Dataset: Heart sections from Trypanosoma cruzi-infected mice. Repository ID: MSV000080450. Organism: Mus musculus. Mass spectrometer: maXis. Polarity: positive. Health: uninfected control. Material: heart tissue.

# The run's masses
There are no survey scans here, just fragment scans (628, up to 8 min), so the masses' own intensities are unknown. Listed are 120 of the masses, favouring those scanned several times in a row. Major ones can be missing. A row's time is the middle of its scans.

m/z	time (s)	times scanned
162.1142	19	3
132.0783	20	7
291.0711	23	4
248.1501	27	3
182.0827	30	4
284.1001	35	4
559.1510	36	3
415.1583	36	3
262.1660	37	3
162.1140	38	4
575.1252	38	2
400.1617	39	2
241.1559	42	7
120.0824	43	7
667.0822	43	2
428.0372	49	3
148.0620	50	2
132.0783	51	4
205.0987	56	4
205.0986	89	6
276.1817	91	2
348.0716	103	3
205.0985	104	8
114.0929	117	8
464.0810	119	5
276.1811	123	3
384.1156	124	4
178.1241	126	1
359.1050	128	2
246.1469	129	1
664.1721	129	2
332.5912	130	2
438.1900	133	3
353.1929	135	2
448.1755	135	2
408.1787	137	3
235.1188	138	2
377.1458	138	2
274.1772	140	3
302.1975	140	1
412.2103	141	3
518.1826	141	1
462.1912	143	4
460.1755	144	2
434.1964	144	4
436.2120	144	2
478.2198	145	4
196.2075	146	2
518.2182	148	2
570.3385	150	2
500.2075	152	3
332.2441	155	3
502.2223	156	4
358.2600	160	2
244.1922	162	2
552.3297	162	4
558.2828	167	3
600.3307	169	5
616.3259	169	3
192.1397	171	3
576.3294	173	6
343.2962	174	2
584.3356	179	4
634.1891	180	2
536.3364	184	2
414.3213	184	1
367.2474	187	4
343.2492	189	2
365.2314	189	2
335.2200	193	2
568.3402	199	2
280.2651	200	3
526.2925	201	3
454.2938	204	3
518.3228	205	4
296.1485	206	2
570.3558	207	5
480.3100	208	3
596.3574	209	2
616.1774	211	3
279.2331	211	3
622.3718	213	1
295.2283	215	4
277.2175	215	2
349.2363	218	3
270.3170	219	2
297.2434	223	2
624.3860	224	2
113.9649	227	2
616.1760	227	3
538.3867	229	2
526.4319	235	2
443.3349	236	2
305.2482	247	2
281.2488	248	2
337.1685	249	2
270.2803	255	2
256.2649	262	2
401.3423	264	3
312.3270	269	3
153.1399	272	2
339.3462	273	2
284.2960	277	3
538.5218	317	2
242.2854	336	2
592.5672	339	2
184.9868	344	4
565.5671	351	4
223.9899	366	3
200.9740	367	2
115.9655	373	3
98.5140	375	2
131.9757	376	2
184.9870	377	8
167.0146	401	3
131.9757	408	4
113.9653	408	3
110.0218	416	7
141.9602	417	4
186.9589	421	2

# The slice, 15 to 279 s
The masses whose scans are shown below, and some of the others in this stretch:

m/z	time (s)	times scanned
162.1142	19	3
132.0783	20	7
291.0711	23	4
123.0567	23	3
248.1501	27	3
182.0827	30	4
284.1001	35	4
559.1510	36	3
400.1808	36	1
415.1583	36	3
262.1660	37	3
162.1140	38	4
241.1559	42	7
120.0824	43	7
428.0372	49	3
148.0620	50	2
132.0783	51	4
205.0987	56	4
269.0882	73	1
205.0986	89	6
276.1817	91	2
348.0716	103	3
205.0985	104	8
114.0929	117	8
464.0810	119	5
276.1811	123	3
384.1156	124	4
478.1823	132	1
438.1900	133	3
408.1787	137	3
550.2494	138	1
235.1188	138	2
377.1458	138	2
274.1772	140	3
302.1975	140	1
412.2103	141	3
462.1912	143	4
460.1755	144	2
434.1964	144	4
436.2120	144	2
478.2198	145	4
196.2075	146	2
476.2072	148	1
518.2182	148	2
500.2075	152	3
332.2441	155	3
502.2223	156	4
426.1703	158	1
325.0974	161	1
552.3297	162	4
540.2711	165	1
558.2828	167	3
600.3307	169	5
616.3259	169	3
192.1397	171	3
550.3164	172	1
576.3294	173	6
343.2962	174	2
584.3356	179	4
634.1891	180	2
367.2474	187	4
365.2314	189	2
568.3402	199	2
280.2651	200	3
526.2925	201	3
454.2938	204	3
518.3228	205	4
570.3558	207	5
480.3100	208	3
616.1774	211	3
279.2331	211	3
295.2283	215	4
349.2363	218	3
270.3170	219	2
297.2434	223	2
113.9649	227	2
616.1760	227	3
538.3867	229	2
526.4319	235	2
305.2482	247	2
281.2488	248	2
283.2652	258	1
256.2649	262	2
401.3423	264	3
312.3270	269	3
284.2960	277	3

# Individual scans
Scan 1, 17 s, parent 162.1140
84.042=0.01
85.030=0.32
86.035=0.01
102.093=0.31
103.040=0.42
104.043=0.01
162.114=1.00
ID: The ion is C7H16NO3+.
Annotated peaks:
85.030 C4H5O2+
102.093 C5H12NO+ (C2H4O2 lost)
103.040 C4H7O3+ (C3H9N lost)
162.114 C7H16NO3+ precursor

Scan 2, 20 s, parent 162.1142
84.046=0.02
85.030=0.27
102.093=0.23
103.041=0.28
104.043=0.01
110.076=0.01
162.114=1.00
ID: The ion is C7H16NO3+. Class: Organonitrogen compounds.
Annotated peaks:
84.046 C4H6NO+
85.030 C4H5O2+
102.093 C5H12NO+ (C2H4O2 lost)
103.041 C4H7O3+ (C3H9N lost)
162.114 C7H16NO3+ precursor

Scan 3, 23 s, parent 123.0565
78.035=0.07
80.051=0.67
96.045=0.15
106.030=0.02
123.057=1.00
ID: The ion is C6H7N2O+. Class: Pyridines and derivatives.
Annotated peaks:
78.035 C5H4N+ (CH3NO lost)
80.051 C5H6N+ (HNCO lost)
96.045 C5H6NO+ (HCN lost)
123.057 C6H7N2O+ precursor

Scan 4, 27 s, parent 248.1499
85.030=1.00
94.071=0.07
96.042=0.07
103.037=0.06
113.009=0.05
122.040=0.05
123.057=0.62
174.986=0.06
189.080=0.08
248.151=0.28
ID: The ion is C11H22NO5+.
Annotated peaks:
85.030 C4H5O2+
189.080 C8H13O5+ (C3H9N lost)
248.151 C11H22NO5+ precursor

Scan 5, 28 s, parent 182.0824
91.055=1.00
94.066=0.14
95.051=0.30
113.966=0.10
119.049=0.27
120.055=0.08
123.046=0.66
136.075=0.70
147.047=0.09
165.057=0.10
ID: Neutral formula C9H11NO3 ([M+H]+); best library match Tyrosine, SMILES NC(Cc1ccc(O)cc1)C(=O)O. Stereochemistry is not determined. Belongs to Organic acids and derivatives > Carboxylic acids and derivatives.
Annotated peaks:
91.055 C7H7+ benzyl/tropylium
95.051 C6H7O+ (C3H5NO2 lost)
119.049 C8H7O+ (CH5NO2 lost)
123.046 C7H7O2+ (C2H5NO lost)
136.075 C8H10NO+ tyrosine immonium
147.047 C9H7O2+ (H2O + NH3 lost)
165.057 C9H9O3+ (NH3 lost)

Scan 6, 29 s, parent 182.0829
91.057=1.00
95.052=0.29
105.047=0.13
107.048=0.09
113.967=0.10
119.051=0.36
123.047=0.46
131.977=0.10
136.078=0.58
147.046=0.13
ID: [M+H]+ of C9H11NO3. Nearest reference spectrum Tyrosine, O=C(O)C(N)Cc1ccc(O)cc1; the fit is partial, so an isomer is as likely. Compound class: Carboxylic acids and derivatives.
Annotated peaks:
91.057 C7H7+ (C2H5NO3 lost)
95.052 C6H7O+ (C3H5NO2 lost)
119.051 C8H7O+ (CH5NO2 lost)
123.047 C7H7O2+ (C2H5NO lost)
136.078 C8H10NO+ (CH2O2 lost)
147.046 C9H7O2+ (H2O + NH3 lost)

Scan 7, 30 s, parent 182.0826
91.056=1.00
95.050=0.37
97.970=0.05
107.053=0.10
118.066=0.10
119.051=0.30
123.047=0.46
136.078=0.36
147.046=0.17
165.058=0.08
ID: Tyrosine, C9H11NO3, [M+H]+, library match (level 2). SMILES c1(CC(N)C(=O)O)ccc(O)cc1 Stereochemistry is not determined. Belongs to Carboxylic acids and derivatives.
Annotated peaks:
91.056 C7H7+ benzyl/tropylium
95.050 C6H7O+ (C3H5NO2 lost)
118.066 C8H8N+ (CH2O2 + H2O lost)
119.051 C8H7O+ (CH5NO2 lost)
136.078 C8H10NO+ tyrosine immonium
147.046 C9H7O2+ (H2O + NH3 lost)

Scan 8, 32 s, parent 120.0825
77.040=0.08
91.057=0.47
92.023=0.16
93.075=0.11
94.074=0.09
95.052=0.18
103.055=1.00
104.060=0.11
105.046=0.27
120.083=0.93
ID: The ion is C8H10N+.
Annotated peaks:
77.040 C6H5+ (C2H5N lost)
91.057 C7H7+ (CH3N lost)
103.055 C8H7+ (NH3 lost)
120.083 C8H10N+ precursor

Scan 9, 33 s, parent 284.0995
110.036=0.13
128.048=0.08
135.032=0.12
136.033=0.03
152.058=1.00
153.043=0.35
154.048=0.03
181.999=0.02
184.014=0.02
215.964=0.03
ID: Likely formula C10H13N5O5 ([M+H]+, ion C10H14N5O5+). Class: Purine nucleosides.
Annotated peaks:
110.036 C4H4N3O+
152.058 C5H6N5O+
153.043 C5H5N4O2+
Structure candidates for C10H13N5O5 [M+H]+, most likely first:
Guanosine, Nc1nc2c(ncn2C2OC(CO)C(O)C2O)c(=O)[nH]1, p=0.42
not listed, p=0.58

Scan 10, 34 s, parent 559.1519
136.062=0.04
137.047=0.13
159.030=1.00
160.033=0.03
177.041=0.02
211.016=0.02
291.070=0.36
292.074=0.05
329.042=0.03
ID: The ion is C20H24N8NaO10+. Class: Purine nucleosides.

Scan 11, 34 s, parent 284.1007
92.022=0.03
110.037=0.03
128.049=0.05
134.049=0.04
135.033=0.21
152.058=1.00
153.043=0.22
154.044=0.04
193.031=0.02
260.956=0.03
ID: Likely formula C10H13N5O5 ([M+H]+, ion C10H14N5O5+). Class: Purine nucleosides.
Annotated peaks:
152.058 C5H6N5O+
153.043 C5H5N4O2+
Structure candidates for C10H13N5O5 [M+H]+, most likely first:
Guanosine, Nc1nc2c(ncn2C2OC(CO)C(O)C2O)c(=O)[nH]1, p=0.42
not listed, p=0.58

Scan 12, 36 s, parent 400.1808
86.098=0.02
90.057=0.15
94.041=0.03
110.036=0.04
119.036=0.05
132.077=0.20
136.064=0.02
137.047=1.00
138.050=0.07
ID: Low-mass fragments fit 90.057 C3H8NO2+. No confident formula. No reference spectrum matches.

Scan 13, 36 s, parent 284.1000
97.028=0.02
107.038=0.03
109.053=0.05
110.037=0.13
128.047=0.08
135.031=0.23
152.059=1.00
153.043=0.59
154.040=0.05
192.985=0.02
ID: Likely formula C10H13N5O5 ([M+H]+, ion C10H14N5O5+). Class: Purine nucleosides.
Annotated peaks:
109.053 C4H5N4+
110.037 C4H4N3O+
128.047 C4H6N3O2+
152.059 C5H6N5O+
153.043 C5H5N4O2+
Structure candidates for C10H13N5O5 [M+H]+, most likely first:
Guanosine, Nc1nc2c(ncn2C2OC(CO)C(O)C2O)c(=O)[nH]1, p=0.42
not listed, p=0.58

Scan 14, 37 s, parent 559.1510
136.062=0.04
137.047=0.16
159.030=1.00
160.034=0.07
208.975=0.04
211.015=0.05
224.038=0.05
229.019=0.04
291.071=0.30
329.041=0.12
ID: The ion is C20H24N8NaO10+. Class: Purine nucleosides.

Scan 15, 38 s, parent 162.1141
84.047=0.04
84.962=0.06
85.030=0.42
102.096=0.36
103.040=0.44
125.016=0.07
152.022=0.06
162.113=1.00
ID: The ion is C7H16NO3+.
Annotated peaks:
84.047 C4H6NO+
85.030 C4H5O2+
103.040 C4H7O3+ (C3H9N lost)
162.113 C7H16NO3+ precursor

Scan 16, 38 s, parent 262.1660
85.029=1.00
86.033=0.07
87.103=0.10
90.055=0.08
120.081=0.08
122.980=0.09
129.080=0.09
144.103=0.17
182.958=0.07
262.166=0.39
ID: Fragments are those of a acylcarnitine. Mass fits CAR 5:0;O, C12H23NO5, as [M+H]+. Only the carbons, unsaturation and extra oxygens of the chain are known.
Annotated peaks:
85.029 C4H5O2+
90.055 C3H8NO2+
120.081 C8H10N+
144.103 C7H14NO2+
262.166 C12H24NO5+ precursor

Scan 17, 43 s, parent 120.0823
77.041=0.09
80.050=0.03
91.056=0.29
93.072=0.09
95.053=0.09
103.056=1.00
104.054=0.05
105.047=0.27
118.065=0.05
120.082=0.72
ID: The ion is C8H10N+.
Annotated peaks:
77.041 C6H5+ (C2H5N lost)
91.056 C7H7+ (CH3N lost)
93.072 C7H9+ (HCN lost)
103.056 C8H7+ (NH3 lost)
120.082 C8H10N+ precursor

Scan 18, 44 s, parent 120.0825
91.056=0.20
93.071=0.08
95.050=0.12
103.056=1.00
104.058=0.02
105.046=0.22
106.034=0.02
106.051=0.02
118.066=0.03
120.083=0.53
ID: The ion is C8H10N+.
Annotated peaks:
91.056 C7H7+ (CH3N lost)
93.071 C7H9+ (HCN lost)
103.056 C8H7+ (NH3 lost)
120.083 C8H10N+ precursor

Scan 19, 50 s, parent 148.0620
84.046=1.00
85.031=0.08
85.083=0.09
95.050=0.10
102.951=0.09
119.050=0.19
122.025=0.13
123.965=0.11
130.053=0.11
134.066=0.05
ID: Likely formula C5H9NO4 ([M+H]+, ion C5H10NO4+).
Annotated peaks:
84.046 C4H6NO+ (CH2O2 + H2O lost)
130.053 C5H8NO3+ (H2O lost)
Structure candidates for C5H9NO4 [M+H]+, most likely first:
glutamic acid, NC(CCC(=O)O)C(=O)O, p=0.46
4-Hydroxyglutamate semialdehyde, NC(CC(O)C=O)C(=O)O, p=0.04
not listed, p=0.50

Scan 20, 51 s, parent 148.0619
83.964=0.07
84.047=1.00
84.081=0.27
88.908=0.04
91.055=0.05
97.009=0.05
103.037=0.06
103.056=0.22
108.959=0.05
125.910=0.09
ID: Best structure, with high confidence: glutamic acid, NC(CCC(=O)O)C(=O)O (C5H9NO4, [M+H]+). Class: Carboxylic acids and derivatives.
Annotated peaks:
84.047 C4H6NO+ (CH2O2 + H2O lost)
Structure candidates for C5H9NO4 [M+H]+, most likely first:
glutamic acid, NC(CCC(=O)O)C(=O)O, p=0.91
not listed, p=0.09

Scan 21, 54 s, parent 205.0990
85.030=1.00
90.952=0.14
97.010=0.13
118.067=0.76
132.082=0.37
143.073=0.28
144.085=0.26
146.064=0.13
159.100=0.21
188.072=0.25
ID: Likely formula C11H12N2O2 ([M+H]+, ion C11H13N2O2+). Class: Indoles and derivatives.
Annotated peaks:
85.030 C4H5O2+
118.067 C8H8N+ (C3H5NO2 lost)
132.082 C9H10N+ (C2H3NO2 lost)
188.072 C11H10NO2+ (NH3 lost)
Structure candidates for C11H12N2O2 [M+H]+, most likely first:
Tryptophan, NC(Cc1c[nH]c2ccccc12)C(=O)O, p=0.33
not listed, p=0.67

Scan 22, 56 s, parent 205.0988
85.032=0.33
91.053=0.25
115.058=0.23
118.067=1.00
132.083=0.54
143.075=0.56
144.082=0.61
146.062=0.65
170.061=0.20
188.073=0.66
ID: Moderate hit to Tryptophan, NC(Cc1c[nH]c2ccccc12)C(=O)O; C11H12N2O2 as [M+H]+. The formula is firmer than the structure. Compound class: Indoles and derivatives.
Annotated peaks:
91.053 C2H7N2O2+
118.067 C8H8N+ (C3H5NO2 lost)
132.083 C9H10N+ (C2H3NO2 lost)
144.082 C10H10N+ (CH3NO2 lost)
146.062 C9H8NO+ (C2H5NO lost)
170.061 C11H8NO+ (H2O + NH3 lost)
188.073 C11H10NO2+ (NH3 lost)

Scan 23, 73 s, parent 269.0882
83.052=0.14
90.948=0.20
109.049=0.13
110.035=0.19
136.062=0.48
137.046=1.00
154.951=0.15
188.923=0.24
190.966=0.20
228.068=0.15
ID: Likely formula C10H12N4O5 ([M+H]+, ion C10H13N4O5+).
Annotated peaks:
83.052 C5H7O+
110.035 C4H4N3O+
136.062 C4H10NO4+
Structure candidates for C10H12N4O5 [M+H]+, most likely first:
Allopurinol riboside, OCC1OC(n2ncc3c(O)ncnc32)C(O)C1O, p=0.28
Inosine, O=c1nc[nH]c2c1ncn2C1OC(CO)C(O)C1O, p=0.09
not listed, p=0.63

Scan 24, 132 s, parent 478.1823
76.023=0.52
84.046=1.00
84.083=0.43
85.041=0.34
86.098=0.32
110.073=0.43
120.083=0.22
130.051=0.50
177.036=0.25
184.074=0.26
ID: Low-mass fragments fit 86.098 C5H12N+, 85.041 C3H5N2O+, 84.083 C5H10N+, 84.046 C4H6NO+. No confident formula. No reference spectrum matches.

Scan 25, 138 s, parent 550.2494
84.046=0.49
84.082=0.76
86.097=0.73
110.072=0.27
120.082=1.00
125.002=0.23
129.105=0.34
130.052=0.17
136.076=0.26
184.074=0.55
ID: Low-mass fragments fit 86.097 C5H12N+, 84.082 C5H10N+, 84.046 C4H6NO+. No confident formula. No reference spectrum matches.

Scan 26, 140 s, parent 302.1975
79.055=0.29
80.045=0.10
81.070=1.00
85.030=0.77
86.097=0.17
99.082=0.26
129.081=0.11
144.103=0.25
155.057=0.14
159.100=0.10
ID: [M+H]+ of CAR 8:1;O, C15H27NO5 (rule-based lipid annotation). Only the carbons, unsaturation and extra oxygens of the chain are known.
Annotated peaks:
79.055 C6H7+
81.070 C6H9+
85.030 C4H5O2+
86.097 C5H12N+
99.082 C6H11O+
144.103 C7H14NO2+

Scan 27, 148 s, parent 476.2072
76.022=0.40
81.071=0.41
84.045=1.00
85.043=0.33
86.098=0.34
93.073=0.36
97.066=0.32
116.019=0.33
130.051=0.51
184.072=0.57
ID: Low-mass fragments fit 86.098 C5H12N+. No confident formula. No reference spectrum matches.

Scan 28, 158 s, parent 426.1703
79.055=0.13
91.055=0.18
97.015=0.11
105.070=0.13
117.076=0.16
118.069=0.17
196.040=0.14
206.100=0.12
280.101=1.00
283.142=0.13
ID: Formula candidates: C19H28N3O6S+ 0.10. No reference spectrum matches.

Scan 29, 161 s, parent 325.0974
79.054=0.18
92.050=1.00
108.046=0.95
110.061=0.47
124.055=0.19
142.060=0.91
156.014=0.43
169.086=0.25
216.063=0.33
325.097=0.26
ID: Likely formula C13H16N4O4S ([M+H]+, ion C13H17N4O4S+). Class: Benzene and substituted derivatives.
Annotated peaks:
79.054 C6H7+
92.050 C6H6N+
108.046 C6H6NO+
110.061 C6H8NO+
156.014 C6H6NO2S+
216.063 C11H10N3S+
325.097 C13H17N4O4S+ precursor
Structure candidates for C13H16N4O4S [M+H]+, most likely first:
CCOc1ncnc(NS(=O)(=O)c2ccc(N)cc2)c1OC, p=0.21
CCOc1cnc(NS(=O)(=O)c2ccc(N)cc2)nc1OC, p=0.05
CCOCn1ccc(NS(=O)(=O)c2ccc(N)cc2)nc1=O, p=0.03
not listed, p=0.71

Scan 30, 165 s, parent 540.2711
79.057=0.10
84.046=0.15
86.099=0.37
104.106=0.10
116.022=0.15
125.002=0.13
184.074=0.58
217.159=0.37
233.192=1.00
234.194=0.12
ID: Low-mass fragments fit 104.106 C5H14NO+, 86.099 C5H12N+, 84.046 C4H6NO+. No confident formula. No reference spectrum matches.

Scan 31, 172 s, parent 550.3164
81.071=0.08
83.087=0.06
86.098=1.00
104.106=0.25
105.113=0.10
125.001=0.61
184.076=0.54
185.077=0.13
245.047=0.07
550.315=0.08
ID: Best ion formula, uncertain: C26H49NO9P+. Class: Glycerophospholipids.
Annotated peaks:
81.071 C6H9+
83.087 C6H11+
86.098 C5H12N+
104.106 C5H14NO+
125.001 C2H6O4P+
550.315 C26H49NO9P+ precursor

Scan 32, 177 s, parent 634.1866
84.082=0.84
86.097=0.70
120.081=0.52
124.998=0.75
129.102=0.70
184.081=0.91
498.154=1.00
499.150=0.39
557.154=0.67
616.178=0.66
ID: Neutral losses: H2O to 616.178. Formula candidates: C26H31F3N3O12+ 0.83; C32H32N3O9S+ 0.14. Top candidate: [M+H]+ of C26H30F3N3O12. If C26H31F3N3O12+: fragment formulas: 616.178 C26H29F3N3O11+, 557.154 C25H27F2O12+, 129.102 C6H13N2O+, 86.097 C5H12N+, 84.082 C5H10N+. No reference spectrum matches.

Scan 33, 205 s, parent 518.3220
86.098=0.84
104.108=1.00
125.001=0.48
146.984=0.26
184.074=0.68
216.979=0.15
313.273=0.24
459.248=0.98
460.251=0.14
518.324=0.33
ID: Level 3: C24H50NO7P | [M+Na]+ | LPC 16:0 or isomer. Branching and the place of the chain on the backbone are not determined. Belongs to lysophosphatidylcholine.
Annotated peaks:
86.098 C5H12N+
104.108 C5H14NO+
313.273 C19H37O3+
459.248 C21H41NaO7P+ (C3H9N lost)
518.324 C24H50NNaO7P+ precursor

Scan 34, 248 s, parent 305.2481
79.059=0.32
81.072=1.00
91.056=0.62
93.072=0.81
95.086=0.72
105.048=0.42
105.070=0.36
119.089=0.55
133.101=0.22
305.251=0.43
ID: The ion is C20H33O2+.
Annotated peaks:
81.072 C6H9+
91.056 C7H7+
93.072 C7H9+
95.086 C7H11+
105.070 C8H9+
133.101 C10H13+
305.251 C20H33O2+ precursor

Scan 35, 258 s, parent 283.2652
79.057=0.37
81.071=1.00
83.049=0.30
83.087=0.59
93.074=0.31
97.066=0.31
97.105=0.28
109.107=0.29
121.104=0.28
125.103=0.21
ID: The ion is C18H35O2+.
Annotated peaks:
81.071 C6H9+
83.049 C5H7O+
83.087 C6H11+
97.066 C6H9O+
121.104 C9H13+
Structure candidates for C18H34O2 [M+H]+, most likely first:
5-tetradecyloxolan-2-one, CCCCCCCCCCCCCCC1CCC(=O)O1, p=0.07
not listed, p=0.93

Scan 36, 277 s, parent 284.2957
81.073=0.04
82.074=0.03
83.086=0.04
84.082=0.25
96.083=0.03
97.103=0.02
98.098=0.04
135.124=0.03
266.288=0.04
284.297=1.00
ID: Likely formula C18H37NO ([M+H]+, ion C18H38NO+).
Annotated peaks:
83.086 C6H11+
84.082 C5H10N+
96.083 C6H10N+
97.103 C7H13+
98.098 C6H12N+
266.288 C18H36N+ (H2O lost)
284.297 C18H38NO+ precursor

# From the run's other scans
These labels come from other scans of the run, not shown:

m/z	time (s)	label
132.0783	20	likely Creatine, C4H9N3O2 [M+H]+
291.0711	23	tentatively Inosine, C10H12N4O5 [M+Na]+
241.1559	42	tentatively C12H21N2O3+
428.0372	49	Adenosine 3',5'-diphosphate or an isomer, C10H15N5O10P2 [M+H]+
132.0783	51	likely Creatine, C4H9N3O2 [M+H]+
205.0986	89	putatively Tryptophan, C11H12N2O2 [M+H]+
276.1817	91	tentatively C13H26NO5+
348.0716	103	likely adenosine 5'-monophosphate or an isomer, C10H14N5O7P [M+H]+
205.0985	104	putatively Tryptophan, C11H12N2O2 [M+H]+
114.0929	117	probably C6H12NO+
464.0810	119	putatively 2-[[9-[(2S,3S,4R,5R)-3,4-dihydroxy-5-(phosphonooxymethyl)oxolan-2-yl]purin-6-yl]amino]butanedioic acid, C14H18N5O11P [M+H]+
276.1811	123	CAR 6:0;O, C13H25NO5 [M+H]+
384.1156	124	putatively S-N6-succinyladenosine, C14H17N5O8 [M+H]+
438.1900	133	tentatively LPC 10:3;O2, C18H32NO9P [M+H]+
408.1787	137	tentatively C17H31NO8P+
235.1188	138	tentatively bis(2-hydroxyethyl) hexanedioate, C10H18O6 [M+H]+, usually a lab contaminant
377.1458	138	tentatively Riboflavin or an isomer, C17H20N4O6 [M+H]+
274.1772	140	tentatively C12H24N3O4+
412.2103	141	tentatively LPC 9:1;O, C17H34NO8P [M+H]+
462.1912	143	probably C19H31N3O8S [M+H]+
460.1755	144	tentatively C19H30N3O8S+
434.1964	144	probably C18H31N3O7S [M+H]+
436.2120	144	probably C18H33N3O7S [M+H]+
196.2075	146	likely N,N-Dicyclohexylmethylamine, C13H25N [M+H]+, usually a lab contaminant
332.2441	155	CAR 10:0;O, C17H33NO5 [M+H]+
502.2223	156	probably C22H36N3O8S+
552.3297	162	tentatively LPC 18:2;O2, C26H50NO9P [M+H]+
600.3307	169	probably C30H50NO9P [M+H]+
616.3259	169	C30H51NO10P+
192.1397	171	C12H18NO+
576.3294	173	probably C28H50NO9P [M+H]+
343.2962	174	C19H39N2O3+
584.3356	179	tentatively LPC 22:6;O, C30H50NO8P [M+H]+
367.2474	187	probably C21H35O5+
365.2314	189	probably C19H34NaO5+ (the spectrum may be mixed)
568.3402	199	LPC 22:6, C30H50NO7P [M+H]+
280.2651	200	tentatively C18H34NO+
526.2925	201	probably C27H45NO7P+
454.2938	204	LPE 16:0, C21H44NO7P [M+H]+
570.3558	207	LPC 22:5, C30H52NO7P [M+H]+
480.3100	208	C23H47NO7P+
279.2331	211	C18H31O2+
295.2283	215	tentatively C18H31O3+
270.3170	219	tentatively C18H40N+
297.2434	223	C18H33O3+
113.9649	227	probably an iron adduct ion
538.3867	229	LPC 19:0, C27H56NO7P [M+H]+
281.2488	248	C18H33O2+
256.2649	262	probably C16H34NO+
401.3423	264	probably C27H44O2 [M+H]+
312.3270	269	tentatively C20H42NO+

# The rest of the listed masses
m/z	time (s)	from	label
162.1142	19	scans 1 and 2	C7H16NO3+
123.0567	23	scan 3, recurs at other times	C6H7N2O+ (perhaps background, or a peak's tail)
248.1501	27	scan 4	C11H22NO5+
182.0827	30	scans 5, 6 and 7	putatively Tyrosine, C9H11NO3 [M+H]+
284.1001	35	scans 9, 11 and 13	probably C10H13N5O5 [M+H]+
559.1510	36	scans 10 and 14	C20H24N8NaO10+
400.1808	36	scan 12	unknown
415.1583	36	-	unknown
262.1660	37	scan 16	CAR 5:0;O, C12H23NO5 [M+H]+
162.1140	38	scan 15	C7H16NO3+
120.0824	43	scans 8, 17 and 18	C8H10N+
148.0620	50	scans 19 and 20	glutamic acid, C5H9NO4 [M+H]+
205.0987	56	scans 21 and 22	tentatively Tryptophan or an isomer, C11H12N2O2 [M+H]+
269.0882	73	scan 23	probably C10H12N4O5 [M+H]+
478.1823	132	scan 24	unknown
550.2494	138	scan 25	unknown
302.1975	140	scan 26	CAR 8:1;O, C15H27NO5 [M+H]+
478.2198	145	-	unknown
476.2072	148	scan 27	unknown
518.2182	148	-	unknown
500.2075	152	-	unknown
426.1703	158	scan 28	unknown
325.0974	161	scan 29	probably C13H16N4O4S [M+H]+
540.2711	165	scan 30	unknown
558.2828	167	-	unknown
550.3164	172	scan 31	tentatively C26H49NO9P+
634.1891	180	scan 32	unknown
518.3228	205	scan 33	tentatively LPC 16:0 or an isomer, C24H50NO7P [M+Na]+
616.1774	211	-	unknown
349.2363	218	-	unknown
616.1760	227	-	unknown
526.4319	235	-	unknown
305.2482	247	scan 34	C20H33O2+
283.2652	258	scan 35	C18H35O2+
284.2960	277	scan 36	probably C18H37NO [M+H]+